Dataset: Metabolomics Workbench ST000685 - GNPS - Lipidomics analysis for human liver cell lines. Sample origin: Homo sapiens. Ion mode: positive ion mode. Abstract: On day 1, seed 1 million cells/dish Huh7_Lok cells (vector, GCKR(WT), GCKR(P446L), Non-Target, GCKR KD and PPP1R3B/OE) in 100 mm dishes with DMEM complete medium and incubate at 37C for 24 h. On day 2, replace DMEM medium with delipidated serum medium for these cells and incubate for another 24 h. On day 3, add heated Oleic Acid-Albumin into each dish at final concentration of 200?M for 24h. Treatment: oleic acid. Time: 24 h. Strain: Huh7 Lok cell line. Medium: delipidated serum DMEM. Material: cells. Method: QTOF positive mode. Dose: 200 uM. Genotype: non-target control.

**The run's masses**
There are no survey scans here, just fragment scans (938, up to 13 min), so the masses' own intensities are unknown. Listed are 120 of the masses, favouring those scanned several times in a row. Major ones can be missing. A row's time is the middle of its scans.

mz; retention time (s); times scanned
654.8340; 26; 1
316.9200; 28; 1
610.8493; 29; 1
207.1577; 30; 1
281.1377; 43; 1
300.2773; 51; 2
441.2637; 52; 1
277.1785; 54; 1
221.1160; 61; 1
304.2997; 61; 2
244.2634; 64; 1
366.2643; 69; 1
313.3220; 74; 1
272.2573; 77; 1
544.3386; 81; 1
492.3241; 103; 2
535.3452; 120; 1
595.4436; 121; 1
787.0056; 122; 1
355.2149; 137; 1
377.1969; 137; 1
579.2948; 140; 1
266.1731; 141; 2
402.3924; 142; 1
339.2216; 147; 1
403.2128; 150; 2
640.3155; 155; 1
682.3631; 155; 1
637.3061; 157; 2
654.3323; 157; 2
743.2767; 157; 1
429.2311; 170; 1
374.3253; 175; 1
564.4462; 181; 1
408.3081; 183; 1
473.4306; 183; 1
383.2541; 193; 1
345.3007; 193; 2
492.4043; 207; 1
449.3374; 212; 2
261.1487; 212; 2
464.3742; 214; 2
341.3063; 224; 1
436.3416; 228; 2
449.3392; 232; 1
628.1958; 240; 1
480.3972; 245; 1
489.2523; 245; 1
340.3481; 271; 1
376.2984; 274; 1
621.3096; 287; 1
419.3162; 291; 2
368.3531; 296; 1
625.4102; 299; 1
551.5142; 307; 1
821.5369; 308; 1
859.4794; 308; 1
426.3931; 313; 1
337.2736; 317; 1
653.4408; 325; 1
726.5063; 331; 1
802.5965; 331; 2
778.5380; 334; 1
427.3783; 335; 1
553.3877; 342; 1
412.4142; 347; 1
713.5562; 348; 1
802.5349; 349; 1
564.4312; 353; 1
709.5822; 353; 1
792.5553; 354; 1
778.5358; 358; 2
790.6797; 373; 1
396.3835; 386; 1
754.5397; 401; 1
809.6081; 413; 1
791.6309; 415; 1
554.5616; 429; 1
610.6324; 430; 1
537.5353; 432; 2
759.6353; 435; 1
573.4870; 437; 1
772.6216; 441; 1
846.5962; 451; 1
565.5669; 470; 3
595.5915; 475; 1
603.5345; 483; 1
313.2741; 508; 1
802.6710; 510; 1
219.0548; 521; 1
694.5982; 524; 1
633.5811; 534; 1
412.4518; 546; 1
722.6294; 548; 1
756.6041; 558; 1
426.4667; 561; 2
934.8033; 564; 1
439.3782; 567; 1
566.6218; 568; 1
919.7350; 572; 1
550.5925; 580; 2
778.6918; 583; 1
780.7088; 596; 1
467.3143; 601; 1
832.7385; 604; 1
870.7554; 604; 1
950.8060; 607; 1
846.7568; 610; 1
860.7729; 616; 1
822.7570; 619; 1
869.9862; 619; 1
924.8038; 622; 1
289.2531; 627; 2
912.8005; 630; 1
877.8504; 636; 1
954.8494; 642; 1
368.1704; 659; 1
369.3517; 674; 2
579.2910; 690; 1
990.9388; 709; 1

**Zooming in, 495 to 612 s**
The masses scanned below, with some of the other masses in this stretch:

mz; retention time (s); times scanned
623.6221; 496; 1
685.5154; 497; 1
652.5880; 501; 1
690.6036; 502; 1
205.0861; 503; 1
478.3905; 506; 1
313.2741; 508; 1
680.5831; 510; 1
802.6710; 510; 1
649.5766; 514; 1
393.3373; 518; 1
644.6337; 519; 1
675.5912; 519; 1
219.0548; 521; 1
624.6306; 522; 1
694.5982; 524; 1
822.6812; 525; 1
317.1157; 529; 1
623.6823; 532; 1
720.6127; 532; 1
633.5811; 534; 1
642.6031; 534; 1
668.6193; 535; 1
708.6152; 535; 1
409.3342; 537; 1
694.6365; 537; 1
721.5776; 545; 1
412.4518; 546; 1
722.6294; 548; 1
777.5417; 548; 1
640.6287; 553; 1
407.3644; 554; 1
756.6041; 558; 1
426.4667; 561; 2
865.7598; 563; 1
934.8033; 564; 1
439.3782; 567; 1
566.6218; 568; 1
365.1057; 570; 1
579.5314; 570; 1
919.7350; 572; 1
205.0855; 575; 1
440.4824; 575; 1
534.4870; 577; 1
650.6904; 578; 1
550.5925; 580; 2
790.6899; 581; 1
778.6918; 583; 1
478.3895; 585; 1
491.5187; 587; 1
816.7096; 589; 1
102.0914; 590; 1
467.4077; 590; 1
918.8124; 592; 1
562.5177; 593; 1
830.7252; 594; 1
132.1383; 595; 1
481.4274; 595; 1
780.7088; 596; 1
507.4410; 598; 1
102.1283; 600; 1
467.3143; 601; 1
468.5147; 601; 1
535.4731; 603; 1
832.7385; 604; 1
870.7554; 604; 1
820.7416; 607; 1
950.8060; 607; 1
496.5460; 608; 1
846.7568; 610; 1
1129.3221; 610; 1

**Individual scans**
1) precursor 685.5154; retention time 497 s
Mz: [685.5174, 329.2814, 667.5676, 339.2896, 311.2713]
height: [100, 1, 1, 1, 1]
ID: Tentatively the lipid PA O-36:3 (C39H73O7P, [M+H]+). Estimated probability 0.64.
Annotated peaks: 685.5174 precursor | 339.2896 C21H39O3+ | 329.2814 C23H37O+ | 311.2713 C23H35+

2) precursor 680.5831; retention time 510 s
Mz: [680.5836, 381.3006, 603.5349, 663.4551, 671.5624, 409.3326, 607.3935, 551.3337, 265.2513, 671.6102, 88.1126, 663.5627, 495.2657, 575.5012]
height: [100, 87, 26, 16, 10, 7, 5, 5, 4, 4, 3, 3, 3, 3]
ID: Best ion formula, uncertain: C41H78NO6+.
Annotated peaks: 680.5836 precursor | 603.5349 C39H71O4+ | 409.3326 C25H45O4+ | 381.3006 C23H41O4+ | 265.2513 C18H33O+

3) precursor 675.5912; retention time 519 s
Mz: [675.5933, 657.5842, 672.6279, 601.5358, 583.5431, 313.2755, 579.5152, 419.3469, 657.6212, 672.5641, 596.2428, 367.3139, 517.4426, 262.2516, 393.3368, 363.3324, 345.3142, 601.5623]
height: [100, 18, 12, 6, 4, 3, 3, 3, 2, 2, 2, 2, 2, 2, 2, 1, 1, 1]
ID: Best ion formula, uncertain: C43H79O5+.

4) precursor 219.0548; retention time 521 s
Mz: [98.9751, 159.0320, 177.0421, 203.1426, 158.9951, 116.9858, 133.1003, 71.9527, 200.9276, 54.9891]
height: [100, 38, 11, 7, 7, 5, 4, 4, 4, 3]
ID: Likely metal adduct ion. Estimated probability 0.60.

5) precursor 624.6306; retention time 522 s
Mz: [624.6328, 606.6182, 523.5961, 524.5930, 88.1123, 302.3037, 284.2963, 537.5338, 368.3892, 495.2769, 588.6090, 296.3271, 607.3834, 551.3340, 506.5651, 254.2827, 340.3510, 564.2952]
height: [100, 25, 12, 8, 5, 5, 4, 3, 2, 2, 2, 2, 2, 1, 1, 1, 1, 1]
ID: Mass differences fit H2O to 606.6182. Small ions: 88.1123 C5H14N+. Formula: undetermined. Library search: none.

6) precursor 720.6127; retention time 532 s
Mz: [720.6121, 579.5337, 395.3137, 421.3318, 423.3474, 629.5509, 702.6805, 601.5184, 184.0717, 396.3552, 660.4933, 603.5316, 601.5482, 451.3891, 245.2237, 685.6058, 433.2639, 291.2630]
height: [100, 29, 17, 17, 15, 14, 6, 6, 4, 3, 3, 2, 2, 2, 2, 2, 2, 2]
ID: Best ion formula, uncertain: C44H82NO6+. Estimated probability 0.77.
Annotated peaks: 720.6121 precursor | 603.5316 C39H71O4+ | 601.5184 C39H69O4+ | 579.5337 C37H71O4+ | 423.3474 C26H47O4+ | 421.3318 C26H45O4+ | 395.3137 C24H43O4+ | 245.2237 C18H29+

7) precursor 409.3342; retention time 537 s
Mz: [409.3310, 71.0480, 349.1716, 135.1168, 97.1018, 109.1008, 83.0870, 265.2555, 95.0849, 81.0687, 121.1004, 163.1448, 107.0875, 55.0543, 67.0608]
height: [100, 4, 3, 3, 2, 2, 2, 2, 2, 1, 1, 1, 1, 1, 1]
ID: Best ion formula, uncertain: C25H45O4+. Estimated probability 0.52.
Annotated peaks: 409.3310 precursor | 135.1168 C10H15+ | 121.1004 C9H13+ | 109.1008 C8H13+ | 97.1018 C7H13+ | 95.0849 C7H11+ | 81.0687 C6H9+ | 71.0480 C4H7O+ | 55.0543 C4H7+

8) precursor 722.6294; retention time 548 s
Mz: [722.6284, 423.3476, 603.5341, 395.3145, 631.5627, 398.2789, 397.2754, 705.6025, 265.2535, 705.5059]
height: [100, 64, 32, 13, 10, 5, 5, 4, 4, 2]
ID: C44H84NO6+; most likely C44H80O6 as [M+NH4]+. No structure assigned. Estimated probability 0.80.
Annotated peaks: 722.6284 precursor | 705.6025 C44H81O6+ | 631.5627 C41H75O4+ | 603.5341 C39H71O4+ | 423.3476 C26H47O4+ | 395.3145 C24H43O4+ | 265.2535 C18H33O+

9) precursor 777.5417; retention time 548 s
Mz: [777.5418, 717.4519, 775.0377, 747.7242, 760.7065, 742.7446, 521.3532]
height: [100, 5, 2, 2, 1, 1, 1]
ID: Best ion formula, uncertain: C47H78KO6+. Another ion of the same compound would help confirm this.

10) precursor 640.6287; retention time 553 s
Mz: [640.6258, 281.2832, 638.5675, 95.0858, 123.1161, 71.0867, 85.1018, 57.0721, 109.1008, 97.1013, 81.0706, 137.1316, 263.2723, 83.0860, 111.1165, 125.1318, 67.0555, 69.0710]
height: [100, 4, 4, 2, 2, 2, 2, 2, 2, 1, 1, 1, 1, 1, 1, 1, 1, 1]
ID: Small ions: 137.1316 C10H17+, 125.1318 C9H17+, 123.1161 C9H15+, 111.1165 C8H15+, 109.1008 C8H13+, 97.1013 C7H13+, 95.0858 C7H11+, 85.1018 C6H13+, 83.0860 C6H11+, 81.0706 C6H9+. Formula: undetermined. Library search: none.

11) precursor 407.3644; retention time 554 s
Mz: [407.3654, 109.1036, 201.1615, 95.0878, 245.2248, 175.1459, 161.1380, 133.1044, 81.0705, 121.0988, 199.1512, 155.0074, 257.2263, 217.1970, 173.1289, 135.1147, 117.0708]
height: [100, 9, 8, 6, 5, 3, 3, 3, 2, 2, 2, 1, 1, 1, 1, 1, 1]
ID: Small ions: 161.1380 C6H17N4O+, 81.0705 C6H9+. Formula: undetermined. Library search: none.

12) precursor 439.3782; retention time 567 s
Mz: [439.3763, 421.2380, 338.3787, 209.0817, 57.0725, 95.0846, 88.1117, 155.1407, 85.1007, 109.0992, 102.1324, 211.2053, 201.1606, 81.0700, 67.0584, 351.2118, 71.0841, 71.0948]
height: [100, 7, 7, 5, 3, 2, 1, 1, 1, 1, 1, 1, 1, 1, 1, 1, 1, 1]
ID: Small ions: 95.0846 C7H11+, 88.1117 C5H14N+, 85.1007 C6H13+, 81.0700 C6H9+, 71.0841 C5H11+. Formula: undetermined. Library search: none.

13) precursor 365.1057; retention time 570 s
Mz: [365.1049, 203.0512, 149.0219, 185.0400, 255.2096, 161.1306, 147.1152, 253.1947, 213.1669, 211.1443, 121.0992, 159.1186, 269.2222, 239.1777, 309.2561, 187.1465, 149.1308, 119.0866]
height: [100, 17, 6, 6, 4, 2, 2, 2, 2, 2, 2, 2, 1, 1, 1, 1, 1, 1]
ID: Best ion formula, uncertain: C12H22NaO11+. Estimated probability 0.84.
Annotated peaks: 365.1049 precursor | 203.0512 C6H12NaO6+ | 185.0400 C6H10NaO5+ | 149.0219 C8H5O3+

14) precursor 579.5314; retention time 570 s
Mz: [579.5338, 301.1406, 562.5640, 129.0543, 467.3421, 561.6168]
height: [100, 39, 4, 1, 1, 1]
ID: Ranked ion formulas (unconfirmed): C37H71O4+, score 0.20. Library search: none.

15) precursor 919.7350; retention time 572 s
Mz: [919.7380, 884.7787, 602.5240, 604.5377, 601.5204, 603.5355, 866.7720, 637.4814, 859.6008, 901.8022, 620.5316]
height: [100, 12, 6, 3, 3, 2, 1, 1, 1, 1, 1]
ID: Ion formula C57H100NaO7+; adduct and structure open. Estimated probability 0.97. Likely class: Glycerolipids. Another ion of the same compound would help confirm this.
Annotated peaks: 919.7380 precursor | 603.5355 C39H71O4+ | 601.5204 C39H69O4+

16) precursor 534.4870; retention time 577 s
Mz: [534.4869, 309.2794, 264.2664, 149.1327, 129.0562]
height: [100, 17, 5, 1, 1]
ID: Ranked ion formulas (unconfirmed): C34H64NO3+, score 0.63. If right, neutral C34H63NO3, [M+H]+. Assuming C34H64NO3+: peaks explained: 309.2794 C20H37O2+, 264.2664 C18H34N+, 149.1327 C11H17+. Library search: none.

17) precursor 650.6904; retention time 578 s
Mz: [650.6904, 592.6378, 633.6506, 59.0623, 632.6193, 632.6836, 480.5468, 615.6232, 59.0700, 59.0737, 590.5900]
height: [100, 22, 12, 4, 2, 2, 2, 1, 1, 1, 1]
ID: Ranked ion formulas (unconfirmed): C42H88N3O+, score 0.10. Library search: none.

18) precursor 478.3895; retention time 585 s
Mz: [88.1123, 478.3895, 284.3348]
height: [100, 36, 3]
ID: Best ion formula, uncertain: C29H52NO4+. Estimated probability 0.90. Likely class: Steroids and steroid derivatives.
Annotated peaks: 478.3895 precursor | 88.1123 C5H14N+

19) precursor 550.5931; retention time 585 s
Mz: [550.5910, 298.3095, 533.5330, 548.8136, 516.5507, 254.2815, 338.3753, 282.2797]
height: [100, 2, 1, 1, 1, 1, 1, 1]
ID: Best ion formula, uncertain: C37H76NO+. Estimated probability 0.83.
Annotated peaks: 550.5910 precursor | 516.5507 C36H70N+ | 338.3753 C23H48N+ | 298.3095 C19H40NO+ | 282.2797 C18H36NO+ | 254.2815 C17H36N+
Candidates for C37H75NO [M+H]+, with the chance of each: N-octadecylnonadecanamide, CCCCCCCCCCCCCCCCCCNC(=O)CCCCCCCCCCCCCCCCCC, p=22% | N-heptadecylicosanamide, CCCCCCCCCCCCCCCCCCCC(=O)NCCCCCCCCCCCCCCCCC, p=3% | something else, p=75%

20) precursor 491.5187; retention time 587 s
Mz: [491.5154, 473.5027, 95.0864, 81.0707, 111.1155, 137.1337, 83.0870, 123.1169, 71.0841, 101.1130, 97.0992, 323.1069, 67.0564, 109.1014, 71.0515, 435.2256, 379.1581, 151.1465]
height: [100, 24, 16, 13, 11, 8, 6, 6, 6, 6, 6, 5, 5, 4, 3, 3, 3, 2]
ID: Small ions: 123.1169 C9H15+, 111.1155 C8H15+, 109.1014 C8H13+, 81.0707 C6H9+, 71.0841 C5H11+. Formula: undetermined. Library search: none.

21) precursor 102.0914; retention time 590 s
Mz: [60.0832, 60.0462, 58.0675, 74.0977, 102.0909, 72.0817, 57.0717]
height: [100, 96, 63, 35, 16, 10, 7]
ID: Best ion formula, uncertain: C5H12NO+.

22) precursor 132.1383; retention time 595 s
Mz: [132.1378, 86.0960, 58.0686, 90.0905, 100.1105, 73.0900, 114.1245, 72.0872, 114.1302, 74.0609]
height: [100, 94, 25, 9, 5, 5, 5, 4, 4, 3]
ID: C7H18NO+; most likely C7H17NO as [M+H]+. No structure assigned. Estimated probability 0.85. Likely class: Organonitrogen compounds. A better scan would help confirm this.
Annotated peaks: 132.1378 precursor | 90.0905 C4H12NO+ | 86.0960 C5H12N+

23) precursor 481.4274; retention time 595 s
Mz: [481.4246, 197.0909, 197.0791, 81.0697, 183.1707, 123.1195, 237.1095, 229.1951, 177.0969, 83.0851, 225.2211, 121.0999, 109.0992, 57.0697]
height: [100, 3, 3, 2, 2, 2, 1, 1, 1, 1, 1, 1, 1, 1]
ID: Small ions: 83.0851 C6H11+, 81.0697 C6H9+, 57.0697 C4H9+. Formula: undetermined. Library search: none.

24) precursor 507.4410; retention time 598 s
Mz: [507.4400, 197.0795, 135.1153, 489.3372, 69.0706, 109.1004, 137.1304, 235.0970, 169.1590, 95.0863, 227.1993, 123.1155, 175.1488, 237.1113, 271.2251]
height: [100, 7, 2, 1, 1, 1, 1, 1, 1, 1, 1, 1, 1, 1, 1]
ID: Ranked ion formulas (unconfirmed): C32H59O4+, score 0.79. If right, neutral C32H58O4, [M+H]+. Assuming C32H59O4+: assigned product ions: 271.2251 C16H31O3+, 227.1993 C14H27O2+, 197.0795 C10H13O4+, 169.1590 C11H21O+, 135.1153 C10H15+, 123.1155 C9H15+, 109.1004 C8H13+, 95.0863 C7H11+, 69.0706 C5H9+. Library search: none.

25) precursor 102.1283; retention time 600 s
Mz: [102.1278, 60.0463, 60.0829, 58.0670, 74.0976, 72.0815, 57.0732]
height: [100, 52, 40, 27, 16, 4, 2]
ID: Best ion formula, uncertain: C6H16N+. Some main peaks are unassigned, so the spectrum may be mixed.

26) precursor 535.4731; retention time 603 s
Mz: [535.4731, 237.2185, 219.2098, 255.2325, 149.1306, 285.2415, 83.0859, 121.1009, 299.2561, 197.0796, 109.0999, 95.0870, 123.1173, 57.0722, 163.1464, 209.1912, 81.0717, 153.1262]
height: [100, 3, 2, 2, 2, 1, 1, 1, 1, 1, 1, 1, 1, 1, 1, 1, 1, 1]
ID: Best ion formula, uncertain: C34H63O4+. Estimated probability 0.54.
Annotated peaks: 535.4731 precursor | 299.2561 C18H35O3+ | 285.2415 C17H33O3+ | 255.2325 C16H31O2+ | 219.2098 C16H27+ | 197.0796 C10H13O4+ | 163.1464 C12H19+ | 153.1262 C10H17O+ | 123.1173 C9H15+ | 121.1009 C9H13+ | 109.0999 C8H13+ | 83.0859 C6H11+

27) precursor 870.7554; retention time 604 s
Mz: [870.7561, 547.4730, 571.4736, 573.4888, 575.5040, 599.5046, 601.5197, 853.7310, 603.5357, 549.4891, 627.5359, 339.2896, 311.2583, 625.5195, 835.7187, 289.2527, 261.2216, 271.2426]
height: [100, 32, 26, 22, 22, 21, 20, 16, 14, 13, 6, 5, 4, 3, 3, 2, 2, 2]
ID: Ion formula C55H100NO6+; adduct and structure open. Estimated probability 0.99. Likely class: Glycerolipids.
Annotated peaks: 870.7561 precursor | 835.7187 C55H95O5+ | 627.5359 C41H71O4+ | 625.5195 C41H69O4+ | 603.5357 C39H71O4+ | 601.5197 C39H69O4+ | 599.5046 C39H67O4+ | 575.5040 C37H67O4+ | 573.4888 C37H65O4+ | 571.4736 C37H63O4+ | 547.4730 C35H63O4+ | 339.2896 C21H39O3+ | 311.2583 C19H35O3+ | 289.2527 C20H33O+ | 271.2426 C20H31+ | 261.2216 C18H29O+

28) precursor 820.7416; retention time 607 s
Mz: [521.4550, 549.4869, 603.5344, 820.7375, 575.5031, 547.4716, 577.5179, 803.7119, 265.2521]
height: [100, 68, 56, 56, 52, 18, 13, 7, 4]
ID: Level 3: TG 48:2 | C51H94O6 | [M+NH4]+.
Annotated peaks: 820.7375 precursor | 803.7119 C51H95O6+ | 603.5344 C39H71O4+ | 577.5179 C37H69O4+ | 575.5031 C37H67O4+ | 549.4869 C35H65O4+ | 547.4716 C35H63O4+ | 521.4550 C33H61O4+

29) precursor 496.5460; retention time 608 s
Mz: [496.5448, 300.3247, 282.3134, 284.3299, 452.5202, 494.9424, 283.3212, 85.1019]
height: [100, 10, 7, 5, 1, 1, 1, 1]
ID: C33H70NO+; most likely C33H70NO as [M]+. No structure assigned. Estimated probability 0.86.
Annotated peaks: 496.5448 precursor | 452.5202 C31H66N+ | 300.3247 C19H42NO+ | 284.3299 C19H42N+ | 282.3134 C19H40N+ | 85.1019 C6H13+
Candidates for C33H70NO [M]+, with the chance of each: CCCCCCCCCCCCCCCC[N+](C)(CCO)CCCCCCCCCCCCCC (in silico), p=15% | 3-hydroxybutyl-methyl-di(tetradecyl)azanium, CCCCCCCCCCCCCC[N+](C)(CCCCCCCCCCCCCC)CCC(C)O, p=5% | CCCCCCCCCCCCCCCC[N+](C)(CCCCCCCCCCCCCC)C(C)O (in silico), p=4% | something else, p=76%

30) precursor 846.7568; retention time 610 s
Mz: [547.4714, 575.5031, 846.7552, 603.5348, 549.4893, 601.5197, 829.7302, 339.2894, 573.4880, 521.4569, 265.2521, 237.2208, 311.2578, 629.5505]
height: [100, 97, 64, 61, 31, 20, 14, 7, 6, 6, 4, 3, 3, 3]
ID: [M+NH4]+ of TG 50:3, C53H96O6 (rule-based lipid annotation). Only the total of carbons and double bonds is known.
Annotated peaks: 846.7552 precursor | 829.7302 C53H97O6+ | 603.5348 C39H71O4+ | 601.5197 C39H69O4+ | 575.5031 C37H67O4+ | 573.4880 C37H65O4+ | 549.4893 C35H65O4+ | 547.4714 C35H63O4+ | 521.4569 C33H61O4+ | 339.2894 C21H39O3+ | 265.2521 C18H33O+

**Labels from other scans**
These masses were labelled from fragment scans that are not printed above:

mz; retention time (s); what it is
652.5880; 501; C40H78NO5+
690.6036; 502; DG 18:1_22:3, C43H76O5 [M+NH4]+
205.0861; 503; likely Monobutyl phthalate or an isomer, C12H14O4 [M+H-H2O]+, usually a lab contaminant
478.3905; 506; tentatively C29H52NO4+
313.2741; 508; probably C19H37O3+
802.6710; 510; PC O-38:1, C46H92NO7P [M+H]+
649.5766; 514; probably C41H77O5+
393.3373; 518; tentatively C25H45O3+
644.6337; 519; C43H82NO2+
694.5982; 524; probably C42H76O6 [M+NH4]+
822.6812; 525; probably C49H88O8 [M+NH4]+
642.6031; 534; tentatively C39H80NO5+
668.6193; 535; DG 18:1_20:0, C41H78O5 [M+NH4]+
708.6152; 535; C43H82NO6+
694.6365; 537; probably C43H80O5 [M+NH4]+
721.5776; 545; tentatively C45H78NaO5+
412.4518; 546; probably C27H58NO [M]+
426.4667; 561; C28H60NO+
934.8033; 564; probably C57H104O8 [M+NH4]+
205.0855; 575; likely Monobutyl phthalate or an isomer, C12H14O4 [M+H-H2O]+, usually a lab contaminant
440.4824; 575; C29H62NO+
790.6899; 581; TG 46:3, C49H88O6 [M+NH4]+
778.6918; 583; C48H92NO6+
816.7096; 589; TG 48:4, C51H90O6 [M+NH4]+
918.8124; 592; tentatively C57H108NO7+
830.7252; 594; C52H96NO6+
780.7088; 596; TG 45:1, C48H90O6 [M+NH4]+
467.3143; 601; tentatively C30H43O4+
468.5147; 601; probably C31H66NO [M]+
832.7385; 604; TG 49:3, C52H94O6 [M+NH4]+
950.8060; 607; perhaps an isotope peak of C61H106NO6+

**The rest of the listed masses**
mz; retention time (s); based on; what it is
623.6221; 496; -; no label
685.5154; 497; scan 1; tentatively PA O-36:3, C39H73O7P [M+H]+
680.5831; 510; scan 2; tentatively C41H78NO6+
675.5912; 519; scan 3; tentatively C43H79O5+
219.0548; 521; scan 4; probably a metal adduct ion
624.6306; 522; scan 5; no label
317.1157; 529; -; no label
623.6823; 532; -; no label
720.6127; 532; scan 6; tentatively C44H82NO6+
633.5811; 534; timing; probably [M+H-H2O]+ of the molecule that gives 668.6193 (DG 18:1_20:0)
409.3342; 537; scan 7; tentatively C25H45O4+
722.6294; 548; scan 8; probably C44H80O6 [M+NH4]+
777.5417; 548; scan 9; tentatively C47H78KO6+
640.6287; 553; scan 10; no label
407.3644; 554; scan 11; no label
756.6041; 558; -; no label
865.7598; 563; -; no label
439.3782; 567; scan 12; no label
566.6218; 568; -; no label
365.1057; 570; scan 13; tentatively C12H22NaO11+
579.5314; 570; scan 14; no label
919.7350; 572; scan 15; probably C57H100NaO7+
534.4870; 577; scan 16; no label
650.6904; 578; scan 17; no label
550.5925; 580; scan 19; tentatively C37H76NO+
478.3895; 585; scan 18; tentatively C29H52NO4+
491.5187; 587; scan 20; no label
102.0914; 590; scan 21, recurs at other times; tentatively C5H12NO+ (perhaps background, or a peak's tail)
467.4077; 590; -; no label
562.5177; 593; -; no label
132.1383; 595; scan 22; probably C7H17NO [M+H]+
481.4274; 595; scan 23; no label
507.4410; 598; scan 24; no label
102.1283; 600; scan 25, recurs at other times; tentatively C6H16N+ (the spectrum may be mixed) (perhaps background, or a peak's tail)
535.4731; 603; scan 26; tentatively C34H63O4+
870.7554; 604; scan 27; C55H100NO6+
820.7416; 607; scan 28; TG 48:2, C51H94O6 [M+NH4]+
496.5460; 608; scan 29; probably C33H70NO [M]+
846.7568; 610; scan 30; TG 50:3, C53H96O6 [M+NH4]+
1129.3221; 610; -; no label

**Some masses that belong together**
- At 535 s, 2 masses probably come from one molecule, DG 18:1_20:0 (C41H78O5): 668.6193 [M+NH4]+ and 633.5811 [M+H-H2O]+.